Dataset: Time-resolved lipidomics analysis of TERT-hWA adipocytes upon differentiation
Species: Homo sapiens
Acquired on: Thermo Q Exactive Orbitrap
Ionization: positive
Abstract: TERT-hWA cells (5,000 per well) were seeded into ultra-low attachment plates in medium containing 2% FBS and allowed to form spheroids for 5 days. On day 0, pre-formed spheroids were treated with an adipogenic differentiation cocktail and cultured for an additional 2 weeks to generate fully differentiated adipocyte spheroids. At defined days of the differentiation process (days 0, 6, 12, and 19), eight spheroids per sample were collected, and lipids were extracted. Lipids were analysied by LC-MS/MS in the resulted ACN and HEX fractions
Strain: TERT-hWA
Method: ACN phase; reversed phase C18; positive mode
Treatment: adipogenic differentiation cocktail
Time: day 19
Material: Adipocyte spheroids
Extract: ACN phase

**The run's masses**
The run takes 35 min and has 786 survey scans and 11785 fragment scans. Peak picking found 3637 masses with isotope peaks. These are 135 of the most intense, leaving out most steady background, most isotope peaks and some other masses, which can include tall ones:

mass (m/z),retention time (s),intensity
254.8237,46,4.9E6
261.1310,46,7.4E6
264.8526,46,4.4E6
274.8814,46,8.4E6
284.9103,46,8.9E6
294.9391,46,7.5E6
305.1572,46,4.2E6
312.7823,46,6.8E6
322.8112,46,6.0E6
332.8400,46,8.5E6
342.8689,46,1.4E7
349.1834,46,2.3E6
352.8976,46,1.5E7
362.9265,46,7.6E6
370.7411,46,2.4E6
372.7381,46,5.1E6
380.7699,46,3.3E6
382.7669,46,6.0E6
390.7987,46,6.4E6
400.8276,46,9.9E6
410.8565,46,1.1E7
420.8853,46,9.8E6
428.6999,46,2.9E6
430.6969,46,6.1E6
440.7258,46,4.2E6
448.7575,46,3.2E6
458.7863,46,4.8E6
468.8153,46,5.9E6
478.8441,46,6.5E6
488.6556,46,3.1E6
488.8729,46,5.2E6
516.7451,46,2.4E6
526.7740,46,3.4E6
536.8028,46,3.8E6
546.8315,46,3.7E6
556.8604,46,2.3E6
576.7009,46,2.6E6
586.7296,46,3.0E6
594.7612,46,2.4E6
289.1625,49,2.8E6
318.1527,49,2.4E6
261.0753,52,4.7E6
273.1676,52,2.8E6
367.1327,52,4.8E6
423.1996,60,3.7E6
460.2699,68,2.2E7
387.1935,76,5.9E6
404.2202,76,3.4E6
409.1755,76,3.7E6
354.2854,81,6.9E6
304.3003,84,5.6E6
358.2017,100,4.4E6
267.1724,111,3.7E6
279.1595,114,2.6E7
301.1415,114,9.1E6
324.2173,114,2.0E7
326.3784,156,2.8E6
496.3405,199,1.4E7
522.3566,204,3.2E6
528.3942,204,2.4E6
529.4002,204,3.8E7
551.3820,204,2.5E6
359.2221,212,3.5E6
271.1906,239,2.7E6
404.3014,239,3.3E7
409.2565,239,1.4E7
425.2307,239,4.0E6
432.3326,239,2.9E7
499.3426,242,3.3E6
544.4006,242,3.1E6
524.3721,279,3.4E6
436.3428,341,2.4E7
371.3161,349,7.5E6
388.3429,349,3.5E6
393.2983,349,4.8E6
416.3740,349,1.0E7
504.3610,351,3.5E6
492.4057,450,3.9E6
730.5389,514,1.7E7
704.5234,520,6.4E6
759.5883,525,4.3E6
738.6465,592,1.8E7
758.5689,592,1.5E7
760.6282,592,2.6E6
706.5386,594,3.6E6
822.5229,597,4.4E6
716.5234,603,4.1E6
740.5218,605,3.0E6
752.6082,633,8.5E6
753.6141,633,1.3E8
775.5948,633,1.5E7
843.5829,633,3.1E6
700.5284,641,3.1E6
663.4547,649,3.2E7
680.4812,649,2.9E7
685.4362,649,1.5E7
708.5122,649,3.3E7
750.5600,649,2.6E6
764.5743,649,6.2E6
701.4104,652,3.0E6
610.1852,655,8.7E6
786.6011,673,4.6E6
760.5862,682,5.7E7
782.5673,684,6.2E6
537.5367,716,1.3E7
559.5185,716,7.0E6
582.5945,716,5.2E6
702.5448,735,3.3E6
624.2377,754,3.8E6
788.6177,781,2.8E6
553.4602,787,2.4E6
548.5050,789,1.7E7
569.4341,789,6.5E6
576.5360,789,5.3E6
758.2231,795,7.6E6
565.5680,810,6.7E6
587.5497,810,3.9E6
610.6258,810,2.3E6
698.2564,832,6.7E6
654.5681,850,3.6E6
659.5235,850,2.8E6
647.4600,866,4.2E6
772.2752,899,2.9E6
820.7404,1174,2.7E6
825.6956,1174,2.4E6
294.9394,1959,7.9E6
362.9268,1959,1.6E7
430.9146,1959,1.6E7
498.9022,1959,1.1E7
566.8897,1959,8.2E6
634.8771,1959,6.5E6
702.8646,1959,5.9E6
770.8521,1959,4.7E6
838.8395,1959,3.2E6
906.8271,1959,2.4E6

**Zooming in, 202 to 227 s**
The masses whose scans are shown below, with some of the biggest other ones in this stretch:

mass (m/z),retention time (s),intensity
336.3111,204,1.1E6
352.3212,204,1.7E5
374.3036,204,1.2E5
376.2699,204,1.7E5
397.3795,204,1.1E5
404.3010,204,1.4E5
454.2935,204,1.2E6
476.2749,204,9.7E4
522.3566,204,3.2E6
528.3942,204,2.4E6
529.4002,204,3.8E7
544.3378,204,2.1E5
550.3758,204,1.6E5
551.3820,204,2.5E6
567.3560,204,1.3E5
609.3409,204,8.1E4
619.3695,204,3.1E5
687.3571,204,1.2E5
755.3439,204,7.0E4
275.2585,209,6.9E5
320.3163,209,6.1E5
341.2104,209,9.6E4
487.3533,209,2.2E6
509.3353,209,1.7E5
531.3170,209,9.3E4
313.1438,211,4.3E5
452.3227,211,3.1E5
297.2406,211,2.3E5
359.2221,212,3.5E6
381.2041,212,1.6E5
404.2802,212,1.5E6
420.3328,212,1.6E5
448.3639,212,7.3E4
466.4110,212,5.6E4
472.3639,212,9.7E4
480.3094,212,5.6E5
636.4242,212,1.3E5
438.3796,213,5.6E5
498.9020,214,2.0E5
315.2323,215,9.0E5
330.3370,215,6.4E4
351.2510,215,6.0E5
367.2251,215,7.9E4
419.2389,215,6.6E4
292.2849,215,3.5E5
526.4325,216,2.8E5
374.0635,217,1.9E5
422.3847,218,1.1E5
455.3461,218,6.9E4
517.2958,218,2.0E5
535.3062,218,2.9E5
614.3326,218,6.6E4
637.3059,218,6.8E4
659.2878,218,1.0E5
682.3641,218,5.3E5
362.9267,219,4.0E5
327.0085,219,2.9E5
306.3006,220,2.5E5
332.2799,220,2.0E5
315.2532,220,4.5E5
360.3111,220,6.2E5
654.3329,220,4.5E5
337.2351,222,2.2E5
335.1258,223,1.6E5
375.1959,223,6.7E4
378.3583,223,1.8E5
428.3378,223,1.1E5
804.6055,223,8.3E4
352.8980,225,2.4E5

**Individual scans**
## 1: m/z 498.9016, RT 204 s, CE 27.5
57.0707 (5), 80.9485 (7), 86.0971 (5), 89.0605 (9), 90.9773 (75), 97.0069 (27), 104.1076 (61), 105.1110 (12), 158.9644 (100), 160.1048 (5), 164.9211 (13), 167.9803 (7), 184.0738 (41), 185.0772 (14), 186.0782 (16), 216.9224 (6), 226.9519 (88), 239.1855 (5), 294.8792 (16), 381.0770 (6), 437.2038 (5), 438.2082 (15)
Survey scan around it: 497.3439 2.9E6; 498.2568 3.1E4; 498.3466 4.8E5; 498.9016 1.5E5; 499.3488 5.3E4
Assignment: Reads as salt cluster ion. A better scan would help confirm this. (p = 0.78)

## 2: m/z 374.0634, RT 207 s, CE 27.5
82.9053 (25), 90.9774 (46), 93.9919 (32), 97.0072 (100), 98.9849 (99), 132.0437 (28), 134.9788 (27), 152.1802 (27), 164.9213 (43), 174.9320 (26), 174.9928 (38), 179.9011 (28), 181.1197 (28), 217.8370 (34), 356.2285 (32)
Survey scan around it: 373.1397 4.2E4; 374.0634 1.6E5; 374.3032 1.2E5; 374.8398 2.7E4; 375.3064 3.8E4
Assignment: Reads as inorganic or metal-containing ion. A better scan would help confirm this. (p = 0.78) The spectrum may be mixed.

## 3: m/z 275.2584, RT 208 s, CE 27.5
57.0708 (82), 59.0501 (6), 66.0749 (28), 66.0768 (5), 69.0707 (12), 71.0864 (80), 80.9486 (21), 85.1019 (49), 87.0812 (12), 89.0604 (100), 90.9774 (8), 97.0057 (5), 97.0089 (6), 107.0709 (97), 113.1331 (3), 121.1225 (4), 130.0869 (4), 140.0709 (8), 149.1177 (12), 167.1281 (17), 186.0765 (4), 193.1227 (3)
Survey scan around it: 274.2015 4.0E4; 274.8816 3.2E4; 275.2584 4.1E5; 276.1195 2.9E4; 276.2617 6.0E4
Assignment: [M+H]+ of C16H34O3; probably 2-(2-dodecoxyethoxy)ethanol, CCCCCCCCCCCCOCCOCCO or a near isomer. (p = 0.75). Likely class: Organooxygen compounds.
Peaks: 57.0708 C4H9+ | 59.0501 C3H7O+ | 69.0707 C5H9+ | 71.0864 C5H11+ | 85.1019 C6H13+ | 87.0812 C5H11O+ | 107.0709 C4H11O3+ | 149.1177 C7H17O3+

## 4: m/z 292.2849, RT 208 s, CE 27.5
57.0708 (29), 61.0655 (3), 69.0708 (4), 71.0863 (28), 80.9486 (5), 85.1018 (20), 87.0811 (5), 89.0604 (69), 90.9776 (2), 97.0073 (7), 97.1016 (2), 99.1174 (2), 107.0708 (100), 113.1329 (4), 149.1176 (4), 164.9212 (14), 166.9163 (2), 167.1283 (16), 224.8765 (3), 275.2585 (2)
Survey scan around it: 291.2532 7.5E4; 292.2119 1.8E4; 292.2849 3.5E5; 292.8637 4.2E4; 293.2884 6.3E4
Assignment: Likely formula C16H34O3 ([M+NH4]+, ion C16H38NO3+). (p = 0.86). Likely class: Organooxygen compounds.
Peaks: 57.0708 C4H9+ | 71.0863 C5H11+ | 85.1018 C6H13+ | 87.0811 C5H11O+ | 107.0708 C4H11O3+ | 113.1329 C8H17+ | 149.1176 C7H17O3+
Ranked candidates for C16H34O3 [M+NH4]+: 2-(2-dodecoxyethoxy)ethanol, CCCCCCCCCCCCOCCOCCO, p=0.48 | other, p=0.52

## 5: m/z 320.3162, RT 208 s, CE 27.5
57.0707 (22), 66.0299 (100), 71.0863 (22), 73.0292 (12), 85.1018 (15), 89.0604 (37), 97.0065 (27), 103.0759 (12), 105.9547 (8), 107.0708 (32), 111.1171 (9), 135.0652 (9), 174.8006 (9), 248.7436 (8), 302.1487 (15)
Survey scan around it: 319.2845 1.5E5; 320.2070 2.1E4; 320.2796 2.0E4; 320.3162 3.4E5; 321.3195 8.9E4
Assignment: Best ion formula, uncertain: C18H42NO3+. (p = 0.66).
Peaks: 57.0707 C4H9+ | 71.0863 C5H11+ | 73.0292 C3H5O2+ | 85.1018 C6H13+ | 103.0759 C5H11O2+ | 107.0708 C4H11O3+ | 111.1171 C8H15+
Ranked candidates for C18H38O3 [M+NH4]+: 2-(2-tetradecoxyethoxy)ethanol, CCCCCCCCCCCCCCOCCOCCO, p=0.21 | other, p=0.79

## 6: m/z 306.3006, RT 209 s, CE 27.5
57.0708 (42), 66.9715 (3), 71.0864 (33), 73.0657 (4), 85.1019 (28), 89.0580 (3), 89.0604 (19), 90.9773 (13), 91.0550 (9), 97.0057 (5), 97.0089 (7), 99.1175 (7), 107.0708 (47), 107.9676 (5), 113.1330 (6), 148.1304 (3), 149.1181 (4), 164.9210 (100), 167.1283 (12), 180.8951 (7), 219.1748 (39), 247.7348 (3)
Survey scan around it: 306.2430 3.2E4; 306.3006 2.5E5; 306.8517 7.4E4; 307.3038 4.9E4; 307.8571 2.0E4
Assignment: Likely formula C17H36O3 ([M+NH4]+, ion C17H40NO3+). (p = 0.81).
Peaks: 57.0708 C4H9+ | 71.0864 C5H11+ | 85.1019 C6H13+ | 99.1175 C7H15+ | 107.0708 C4H11O3+ | 113.1330 C8H17+
Ranked candidates for C17H36O3 [M+NH4]+: 2-(2-tridecoxyethoxy)ethanol, CCCCCCCCCCCCCOCCOCCO, p=0.22 | 2-[2-(11-methyldodecoxy)ethoxy]ethanol, CC(C)CCCCCCCCCCOCCOCCO, p=0.04 | other, p=0.74

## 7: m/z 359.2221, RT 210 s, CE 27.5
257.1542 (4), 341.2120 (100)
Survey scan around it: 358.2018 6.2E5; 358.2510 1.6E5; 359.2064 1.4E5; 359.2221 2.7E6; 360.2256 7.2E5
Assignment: Likely formula C22H30O4 ([M+H]+, ion C22H31O4+). (p = 1.00). Likely class: Benzopyrans.
Peaks: 257.1542 C17H21O2+ | 341.2120 C22H29O3+ loss of H2O
Ranked candidates for C22H30O4 [M+H]+: delta(9)-Tetrahydrocannabinolic acid, CCCCCc1cc2c(c(O)c1C(=O)O)C1C=C(C)CCC1C(C)(C)O2, p=0.44 | CCCCCc1cc2c(c(O)c1C(=O)O)C1C3C(CCC3(C)O2)C1(C)C, p=0.12 | CCCCCc1cc2c3c(c1C(=O)O)OC1(C)CCC(C3C1)C(C)(C)O2, p=0.08 | Thca-b, CCCCCc1cc(O)c2c(c1C(=O)O)OC(C)(C)C1CCC(C)=CC21, p=0.06 | CCCCc1cc2c(c(O)c1C(=O)O)C1(C)C=C(C)CCC1C(C)(C)O2, p=0.06 | other, p=0.24

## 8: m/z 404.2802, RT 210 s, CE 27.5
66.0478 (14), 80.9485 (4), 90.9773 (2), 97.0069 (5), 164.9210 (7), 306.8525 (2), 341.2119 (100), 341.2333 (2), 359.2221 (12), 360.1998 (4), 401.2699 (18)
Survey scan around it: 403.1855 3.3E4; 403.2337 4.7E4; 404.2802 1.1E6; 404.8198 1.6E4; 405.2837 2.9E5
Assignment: Best ion formula, uncertain: C24H38NO4+. (p = 0.83).
Peaks: 341.2119 C22H29O3+ | 359.2221 C22H31O4+ loss of C2H7N

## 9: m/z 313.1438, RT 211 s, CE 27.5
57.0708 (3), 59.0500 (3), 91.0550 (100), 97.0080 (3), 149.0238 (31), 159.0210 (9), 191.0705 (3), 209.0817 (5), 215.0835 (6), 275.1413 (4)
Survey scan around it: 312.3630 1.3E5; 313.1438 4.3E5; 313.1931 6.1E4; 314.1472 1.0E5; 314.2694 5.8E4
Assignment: [M+H]+ of C19H20O4; probably Benzyl butyl phthalate, CCCCOC(=O)c1ccccc1C(=O)OCc1ccccc1 or a near isomer. (p = 0.83). Likely class: Benzene and substituted derivatives.
Peaks: 91.0550 C7H7+ | 149.0238 C8H5O3+ | 209.0817 C11H13O4+

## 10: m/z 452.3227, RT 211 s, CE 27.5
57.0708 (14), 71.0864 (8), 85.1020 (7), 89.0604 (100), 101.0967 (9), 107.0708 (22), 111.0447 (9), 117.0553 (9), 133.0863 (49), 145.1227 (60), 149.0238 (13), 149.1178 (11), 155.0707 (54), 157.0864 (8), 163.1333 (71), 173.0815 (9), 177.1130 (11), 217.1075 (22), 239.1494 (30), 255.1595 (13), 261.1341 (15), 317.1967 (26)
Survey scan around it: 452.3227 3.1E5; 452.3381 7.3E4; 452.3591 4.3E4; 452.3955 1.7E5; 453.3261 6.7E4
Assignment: Likely Bis[2-(2-butoxyethoxy)ethyl] hexandioate, CCCCOCCOCCOC(=O)CCCCC(=O)OCCOCCOCCCC (C22H42O8, [M+NH4]+). (p = 0.71).
Peaks: 57.0708 C4H9+ | 71.0864 C5H11+ | 85.1020 C6H13+ | 89.0604 C4H9O2+ | 101.0967 C6H13O+ | 107.0708 C4H11O3+ | 111.0447 C6H7O2+ | 117.0553 C5H9O3+ | 133.0863 C6H13O3+ | 145.1227 C8H17O2+ | 149.0238 C8H5O3+ | 149.1178 C7H17O3+ | 155.0707 C8H11O3+ | 157.0864 C8H13O3+ | 163.1333 C8H19O3+ | 173.0815 C8H13O4+ | 177.1130 C8H17O4+ | 217.1075 C10H17O5+ | 239.1494 C10H23O6+
Ranked candidates for C22H42O8 [M+NH4]+: Bis[2-(2-butoxyethoxy)ethyl] hexandioate, CCCCOCCOCCOC(=O)CCCCC(=O)OCCOCCOCCCC, p=0.71 | other, p=0.29

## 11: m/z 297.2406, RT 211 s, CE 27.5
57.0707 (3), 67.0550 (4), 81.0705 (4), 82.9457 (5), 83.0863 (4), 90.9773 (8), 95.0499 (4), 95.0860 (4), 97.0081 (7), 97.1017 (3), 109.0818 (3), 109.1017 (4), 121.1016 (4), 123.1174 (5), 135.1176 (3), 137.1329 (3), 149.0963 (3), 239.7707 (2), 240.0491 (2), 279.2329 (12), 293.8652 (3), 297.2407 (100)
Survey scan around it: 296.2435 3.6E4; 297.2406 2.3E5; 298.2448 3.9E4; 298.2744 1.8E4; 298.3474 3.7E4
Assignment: The ion is C16H34NaO3+. Another ion of the same compound would help confirm this.

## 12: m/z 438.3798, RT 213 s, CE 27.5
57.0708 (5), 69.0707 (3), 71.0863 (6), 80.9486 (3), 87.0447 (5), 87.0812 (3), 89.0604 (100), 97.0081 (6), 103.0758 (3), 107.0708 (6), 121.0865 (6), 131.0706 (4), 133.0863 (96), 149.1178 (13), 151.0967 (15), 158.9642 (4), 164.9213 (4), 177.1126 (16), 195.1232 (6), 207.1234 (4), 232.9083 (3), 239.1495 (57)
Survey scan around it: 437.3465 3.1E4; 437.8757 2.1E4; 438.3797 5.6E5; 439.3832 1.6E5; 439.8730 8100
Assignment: Likely formula C23H48O6 ([M+NH4]+, ion C23H52NO6+). (p = 0.87). Likely class: Organooxygen compounds.
Peaks: 57.0708 C4H9+ | 71.0863 C5H11+ | 87.0447 C4H7O2+ | 107.0708 C4H11O3+ | 121.0865 C5H13O3+ | 131.0706 C6H11O3+ | 149.1178 C7H17O3+ | 151.0967 C6H15O4+ | 195.1232 C8H19O5+ | 207.1234 C9H19O5+ | 239.1495 C10H23O6+
Ranked candidates for C23H48O6 [M+NH4]+: 2-[2-[2-[2-(2-tridecoxyethoxy)ethoxy]ethoxy]ethoxy]ethanol, CCCCCCCCCCCCCOCCOCCOCCOCCOCCO, p=0.13 | CCCCCCCCCCCC(C)OCCOCCOCCOCCOCCO (in silico), p=0.08 | CCCCCCCC(CCCCC)OCCOCCOCCOCCOCCO, p=0.03 | other, p=0.76

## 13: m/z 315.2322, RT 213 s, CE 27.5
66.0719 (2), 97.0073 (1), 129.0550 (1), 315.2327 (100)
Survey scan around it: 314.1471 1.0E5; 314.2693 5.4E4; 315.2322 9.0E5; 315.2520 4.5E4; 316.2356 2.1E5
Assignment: The ion is C21H31O2+. A better scan would help confirm this.

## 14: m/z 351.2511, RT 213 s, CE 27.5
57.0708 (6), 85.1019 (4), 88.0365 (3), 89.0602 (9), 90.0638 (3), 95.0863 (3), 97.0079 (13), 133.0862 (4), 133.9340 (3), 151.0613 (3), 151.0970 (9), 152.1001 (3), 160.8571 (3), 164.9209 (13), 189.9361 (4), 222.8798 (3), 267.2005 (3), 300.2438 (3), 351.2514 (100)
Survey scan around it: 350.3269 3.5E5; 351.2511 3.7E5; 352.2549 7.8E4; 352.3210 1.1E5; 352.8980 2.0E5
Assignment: The ion is C19H36NaO4+. Another ion of the same compound would help confirm this.

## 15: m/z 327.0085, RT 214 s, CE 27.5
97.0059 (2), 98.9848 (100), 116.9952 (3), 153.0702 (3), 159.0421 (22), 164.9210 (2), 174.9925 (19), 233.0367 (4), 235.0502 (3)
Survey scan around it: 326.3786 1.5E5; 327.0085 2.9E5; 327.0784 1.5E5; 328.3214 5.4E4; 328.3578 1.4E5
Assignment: Best ion formula, uncertain: C9H19Cl3O4P+.

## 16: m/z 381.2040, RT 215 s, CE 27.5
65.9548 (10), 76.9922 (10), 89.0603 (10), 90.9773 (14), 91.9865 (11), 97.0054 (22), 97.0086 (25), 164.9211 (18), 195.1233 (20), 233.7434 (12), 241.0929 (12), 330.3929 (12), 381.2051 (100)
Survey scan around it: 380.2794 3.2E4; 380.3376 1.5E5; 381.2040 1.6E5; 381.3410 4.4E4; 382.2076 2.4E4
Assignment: Elutes with scan 7, and together they fit one molecule, C22H30O4, as [M+H]+ there and [M+Na]+ here. That would make the ion C22H30NaO4+.

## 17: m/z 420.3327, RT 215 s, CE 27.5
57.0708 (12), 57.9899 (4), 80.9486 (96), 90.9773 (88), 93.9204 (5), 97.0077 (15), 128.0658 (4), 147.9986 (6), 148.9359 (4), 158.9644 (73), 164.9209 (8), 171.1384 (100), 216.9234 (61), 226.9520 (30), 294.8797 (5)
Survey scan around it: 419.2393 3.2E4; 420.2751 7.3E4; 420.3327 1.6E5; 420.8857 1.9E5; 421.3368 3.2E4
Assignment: Tentatively Triethylene glycol bis(2-ethylhexanoate), CCCCC(CC)C(=O)OCCOCCOCCOC(=O)C(CC)CCCC (C22H42O6, [M+NH4]+). Much of the strong signal is not assigned to this ion.

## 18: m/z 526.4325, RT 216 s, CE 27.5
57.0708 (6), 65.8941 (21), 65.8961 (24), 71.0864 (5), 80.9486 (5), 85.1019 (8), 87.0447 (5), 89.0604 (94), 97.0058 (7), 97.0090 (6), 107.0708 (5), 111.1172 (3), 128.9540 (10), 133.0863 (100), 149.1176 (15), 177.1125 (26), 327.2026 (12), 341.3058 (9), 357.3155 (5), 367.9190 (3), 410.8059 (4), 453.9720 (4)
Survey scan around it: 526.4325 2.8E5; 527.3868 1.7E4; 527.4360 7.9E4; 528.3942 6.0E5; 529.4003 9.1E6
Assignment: Likely formula C27H56O8 ([M+NH4]+, ion C27H60NO8+). (p = 0.89). Likely class: Organooxygen compounds.
Peaks: 57.0708 C4H9+ | 71.0864 C5H11+ | 85.1019 C6H13+ | 87.0447 C4H7O2+ | 107.0708 C4H11O3+ | 149.1176 C7H17O3+ | 327.2026 C14H31O8+
Ranked candidates for C27H56O8 [M+NH4]+: CCCCCCCCCCCCCOCCOCCOCCOCCOCCOCCOCCO, p=0.27 | CC(C)CCCCCCCCCCOCCOCCOCCOCCOCCOCCOCCO, p=0.07 | CCCCCCCCCCCC(C)OCCOCCOCCOCCOCCOCCOCCO (in silico), p=0.04 | other, p=0.62

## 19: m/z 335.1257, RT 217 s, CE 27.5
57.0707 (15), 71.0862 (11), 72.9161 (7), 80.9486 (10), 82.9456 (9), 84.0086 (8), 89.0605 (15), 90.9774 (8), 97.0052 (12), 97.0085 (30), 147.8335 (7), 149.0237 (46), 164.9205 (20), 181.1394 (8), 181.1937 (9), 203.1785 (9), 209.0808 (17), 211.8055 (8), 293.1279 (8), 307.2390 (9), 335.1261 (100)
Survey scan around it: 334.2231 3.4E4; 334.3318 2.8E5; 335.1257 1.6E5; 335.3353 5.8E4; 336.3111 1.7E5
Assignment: The ion is C19H20NaO4+. Another ion of the same compound would help confirm this.

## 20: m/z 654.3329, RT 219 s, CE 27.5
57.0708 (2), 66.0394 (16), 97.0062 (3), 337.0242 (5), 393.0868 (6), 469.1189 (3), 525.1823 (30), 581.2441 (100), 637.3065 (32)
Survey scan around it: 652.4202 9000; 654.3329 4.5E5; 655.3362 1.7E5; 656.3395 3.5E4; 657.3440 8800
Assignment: Best ion formula, uncertain: C33H54NO8P2+. (p = 0.58).
Peaks: 337.0242 C11H15O8P2+ | 393.0868 C15H23O8P2+ | 525.1823 C25H35O8P2+ | 581.2441 C29H43O8P2+ loss of C4H11N | 637.3065 C33H51O8P2+ loss of NH3
Ranked candidates for C33H50O8P2 [M+NH4]+: CC(C)(C)c1ccc(OP2(=O)OCC3(CO2)COP(=O)(Oc2ccc(C(C)(C)C)cc2C(C)(C)C)OC3)c(C(C)(C)C)c1, p=0.33 | other, p=0.67

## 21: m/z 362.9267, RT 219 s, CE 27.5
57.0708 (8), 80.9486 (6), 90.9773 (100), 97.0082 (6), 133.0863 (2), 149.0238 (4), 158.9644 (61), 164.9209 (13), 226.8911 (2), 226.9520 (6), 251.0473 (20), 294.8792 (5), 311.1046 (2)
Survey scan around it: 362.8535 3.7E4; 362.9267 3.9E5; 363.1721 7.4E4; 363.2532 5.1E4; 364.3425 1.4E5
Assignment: Reads as salt cluster ion. (p = 0.94)

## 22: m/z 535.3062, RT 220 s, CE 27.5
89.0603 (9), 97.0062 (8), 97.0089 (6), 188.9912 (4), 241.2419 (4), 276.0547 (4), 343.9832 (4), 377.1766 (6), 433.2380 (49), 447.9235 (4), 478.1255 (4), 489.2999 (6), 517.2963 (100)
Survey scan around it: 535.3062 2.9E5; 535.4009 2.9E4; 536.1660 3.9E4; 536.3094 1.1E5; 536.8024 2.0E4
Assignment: Losses from the precursor: H2O to 517.2963. Low-mass fragments fit 89.0603 C4H9O2+.

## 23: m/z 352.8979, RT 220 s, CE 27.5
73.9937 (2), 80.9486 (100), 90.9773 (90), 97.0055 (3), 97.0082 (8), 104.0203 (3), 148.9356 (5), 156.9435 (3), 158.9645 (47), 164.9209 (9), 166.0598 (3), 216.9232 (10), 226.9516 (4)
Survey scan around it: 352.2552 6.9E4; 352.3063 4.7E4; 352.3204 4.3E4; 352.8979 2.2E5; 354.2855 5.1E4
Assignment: Reads as inorganic or metal-containing ion. (p = 0.80)

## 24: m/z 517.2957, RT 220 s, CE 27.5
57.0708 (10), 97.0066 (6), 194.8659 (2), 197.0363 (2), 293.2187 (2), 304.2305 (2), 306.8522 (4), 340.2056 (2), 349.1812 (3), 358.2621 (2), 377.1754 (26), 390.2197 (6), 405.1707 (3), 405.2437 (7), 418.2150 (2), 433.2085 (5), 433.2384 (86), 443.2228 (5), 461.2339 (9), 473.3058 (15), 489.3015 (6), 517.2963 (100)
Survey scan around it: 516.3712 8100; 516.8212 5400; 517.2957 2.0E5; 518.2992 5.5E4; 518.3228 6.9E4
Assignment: Losses from the precursor: CO2 to 473.3058. Formula candidates: C27H42N4O4P+, score 0.12.

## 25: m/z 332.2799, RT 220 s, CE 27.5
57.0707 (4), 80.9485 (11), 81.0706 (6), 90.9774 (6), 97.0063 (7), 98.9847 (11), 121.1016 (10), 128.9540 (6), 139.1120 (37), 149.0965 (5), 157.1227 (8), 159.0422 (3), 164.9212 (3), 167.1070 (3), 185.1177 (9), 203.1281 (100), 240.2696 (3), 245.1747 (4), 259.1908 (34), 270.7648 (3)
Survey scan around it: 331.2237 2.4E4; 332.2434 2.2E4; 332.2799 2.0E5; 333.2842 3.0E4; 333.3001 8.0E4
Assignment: Tentatively Dibutyl sebacate, CCCCOC(=O)CCCCCCCCC(=O)OCCCC (C18H34O4, [M+NH4]+). (p = 0.62). Likely class: Fatty Acyls.
Peaks: 81.0706 C6H9+ | 121.1016 C9H13+ | 139.1120 C9H15O+ | 149.0965 C10H13O+ | 157.1227 C9H17O2+ | 203.1281 C10H19O4+ | 259.1908 C14H27O4+ loss of C4H11N
Ranked candidates for C18H34O4 [M+NH4]+: Dibutyl sebacate, CCCCOC(=O)CCCCCCCCC(=O)OCCCC, p=0.62 | 10-octoxy-10-oxodecanoic acid, CCCCCCCCOC(=O)CCCCCCCCC(=O)O, p=0.04 | 1-O-butyl 10-O-(2-methylpropyl) decanedioate, CCCCOC(=O)CCCCCCCCC(=O)OCC(C)C, p=0.04 | bis(2-methylpropyl) decanedioate, CC(C)COC(=O)CCCCCCCCC(=O)OCC(C)C, p=0.03 | ditert-butyl decanedioate, CC(C)(C)OC(=O)CCCCCCCCC(=O)OC(C)(C)C, p=0.03 | other, p=0.24

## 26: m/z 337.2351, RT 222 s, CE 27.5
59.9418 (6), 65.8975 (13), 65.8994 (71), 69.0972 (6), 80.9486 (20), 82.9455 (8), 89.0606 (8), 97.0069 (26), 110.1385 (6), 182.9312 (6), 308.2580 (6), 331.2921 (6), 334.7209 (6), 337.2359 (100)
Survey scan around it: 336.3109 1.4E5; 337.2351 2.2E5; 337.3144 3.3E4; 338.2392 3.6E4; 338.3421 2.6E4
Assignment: The ion is C18H34NaO4+. Another ion of the same compound would help confirm this. Much of the strong signal is not assigned to this ion.

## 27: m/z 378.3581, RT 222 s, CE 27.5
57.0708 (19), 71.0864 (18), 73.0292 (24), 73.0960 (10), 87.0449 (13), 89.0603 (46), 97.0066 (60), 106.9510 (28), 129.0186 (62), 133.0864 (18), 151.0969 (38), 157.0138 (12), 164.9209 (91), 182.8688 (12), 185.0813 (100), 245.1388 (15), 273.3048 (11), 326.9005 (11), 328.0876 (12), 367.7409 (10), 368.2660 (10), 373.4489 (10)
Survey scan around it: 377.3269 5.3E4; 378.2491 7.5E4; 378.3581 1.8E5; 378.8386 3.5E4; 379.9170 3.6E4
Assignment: Best ion formula, uncertain: C21H48NO4+. The spectrum may be mixed.

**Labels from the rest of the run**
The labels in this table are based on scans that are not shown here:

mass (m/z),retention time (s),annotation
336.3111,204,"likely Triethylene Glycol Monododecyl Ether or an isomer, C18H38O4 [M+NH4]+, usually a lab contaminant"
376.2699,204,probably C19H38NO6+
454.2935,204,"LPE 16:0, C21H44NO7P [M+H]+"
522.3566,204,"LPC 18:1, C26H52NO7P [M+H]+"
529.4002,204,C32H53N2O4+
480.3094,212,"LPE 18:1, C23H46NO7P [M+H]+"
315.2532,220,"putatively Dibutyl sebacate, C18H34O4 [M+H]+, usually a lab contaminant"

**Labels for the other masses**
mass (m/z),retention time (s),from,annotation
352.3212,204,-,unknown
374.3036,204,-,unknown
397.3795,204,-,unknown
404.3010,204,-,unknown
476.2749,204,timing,probably [M+Na]+ of the molecule that gives 454.2935 (LPE 16:0)
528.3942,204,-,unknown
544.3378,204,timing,probably [M+Na]+ of the molecule that gives 522.3566 (LPC 18:1)
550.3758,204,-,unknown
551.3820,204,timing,probably [M+Na]+ of the molecule that gives 529.4002 (C32H52N2O4)
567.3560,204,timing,probably [M+K]+ of the molecule that gives 529.4002 (C32H52N2O4)
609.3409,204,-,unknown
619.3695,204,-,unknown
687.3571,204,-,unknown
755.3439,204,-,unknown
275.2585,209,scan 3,"likely 2-(2-dodecoxyethoxy)ethanol or an isomer, C16H34O3 [M+H]+, usually a lab contaminant"
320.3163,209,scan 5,tentatively C18H42NO3+
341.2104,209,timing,probably [M+H-H2O]+ of the molecule that gives 359.2221 (C22H30O4)
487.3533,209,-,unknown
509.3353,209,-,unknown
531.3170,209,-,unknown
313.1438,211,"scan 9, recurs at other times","likely Benzyl butyl phthalate or an isomer, C19H20O4 [M+H]+, usually a lab contaminant (perhaps background, or a peak's tail)"
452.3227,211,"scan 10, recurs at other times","likely Bis[2-(2-butoxyethoxy)ethyl] hexandioate, C22H42O8 [M+NH4]+, usually a lab contaminant (perhaps background, or a peak's tail)"
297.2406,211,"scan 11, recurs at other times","probably C16H34NaO3+ (perhaps background, or a peak's tail)"
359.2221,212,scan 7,probably C22H30O4 [M+H]+
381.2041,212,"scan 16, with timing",probably [M+Na]+ of the molecule that gives 359.2221 (C22H30O4)
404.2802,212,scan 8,tentatively C24H38NO4+
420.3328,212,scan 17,"tentatively Triethylene glycol bis(2-ethylhexanoate), C22H42O6 [M+NH4]+ (the spectrum may be mixed), usually a lab contaminant"
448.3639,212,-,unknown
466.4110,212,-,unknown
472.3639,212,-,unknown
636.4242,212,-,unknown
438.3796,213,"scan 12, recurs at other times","probably C23H48O6 [M+NH4]+ (perhaps background, or a peak's tail)"
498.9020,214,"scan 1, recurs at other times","probably a salt cluster ion (perhaps background, or a peak's tail)"
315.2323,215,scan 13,probably C21H31O2+
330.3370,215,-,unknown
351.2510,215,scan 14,probably C19H36NaO4+
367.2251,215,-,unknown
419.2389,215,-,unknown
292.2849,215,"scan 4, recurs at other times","probably C16H34O3 [M+NH4]+ (perhaps background, or a peak's tail)"
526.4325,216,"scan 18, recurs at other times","probably C27H56O8 [M+NH4]+ (perhaps background, or a peak's tail)"
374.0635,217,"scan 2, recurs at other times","probably an inorganic or metal-containing ion (perhaps background, or a peak's tail)"
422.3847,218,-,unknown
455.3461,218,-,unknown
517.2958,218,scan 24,unknown
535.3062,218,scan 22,unknown
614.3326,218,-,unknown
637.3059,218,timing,probably [M+H]+ of the molecule that gives 654.3329 (tentatively C33H50O8P2)
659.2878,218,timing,probably [M+Na]+ of the molecule that gives 654.3329 (tentatively C33H50O8P2)
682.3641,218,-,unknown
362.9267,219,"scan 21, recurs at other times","probably a salt cluster ion (perhaps background, or a peak's tail)"
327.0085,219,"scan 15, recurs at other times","tentatively C9H19Cl3O4P+ (perhaps background, or a peak's tail)"
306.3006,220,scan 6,probably C17H36O3 [M+NH4]+
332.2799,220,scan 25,"tentatively Dibutyl sebacate, C18H34O4 [M+NH4]+, usually a lab contaminant"
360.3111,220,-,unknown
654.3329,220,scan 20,"tentatively C33H54NO8P2+, which with 637.3059 and 659.2878 fits [M+NH4]+ of C33H50O8P2"
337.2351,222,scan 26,probably C18H34NaO4+ (the spectrum may be mixed)
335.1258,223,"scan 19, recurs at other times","probably C19H20NaO4+ (perhaps background, or a peak's tail)"
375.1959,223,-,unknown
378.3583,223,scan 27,tentatively C21H48NO4+ (the spectrum may be mixed)
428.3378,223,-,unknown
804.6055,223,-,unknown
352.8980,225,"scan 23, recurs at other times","probably an inorganic or metal-containing ion (perhaps background, or a peak's tail)"

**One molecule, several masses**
- At 204 s, 2 masses probably come from one molecule, LPC 18:1 (C26H52NO7P): 522.3566 [M+H]+ and 544.3378 [M+Na]+.
- At 204 s, 2 masses probably come from one molecule, LPE 16:0 (C21H44NO7P): 454.2935 [M+H]+ and 476.2749 [M+Na]+.
- At 204 s, 3 masses probably come from one molecule, C32H52N2O4: 529.4002 [M+H]+, 551.3820 [M+Na]+ and 567.3560 [M+K]+.
- At 212 s, 3 masses probably come from one molecule, C22H30O4: 359.2221 [M+H]+, 381.2041 [M+Na]+ and 341.2104 [M+H-H2O]+.
- At 220 s, 3 masses probably come from one molecule, C33H50O8P2: 654.3329 [M+NH4]+, 637.3059 [M+H]+ and 659.2878 [M+Na]+.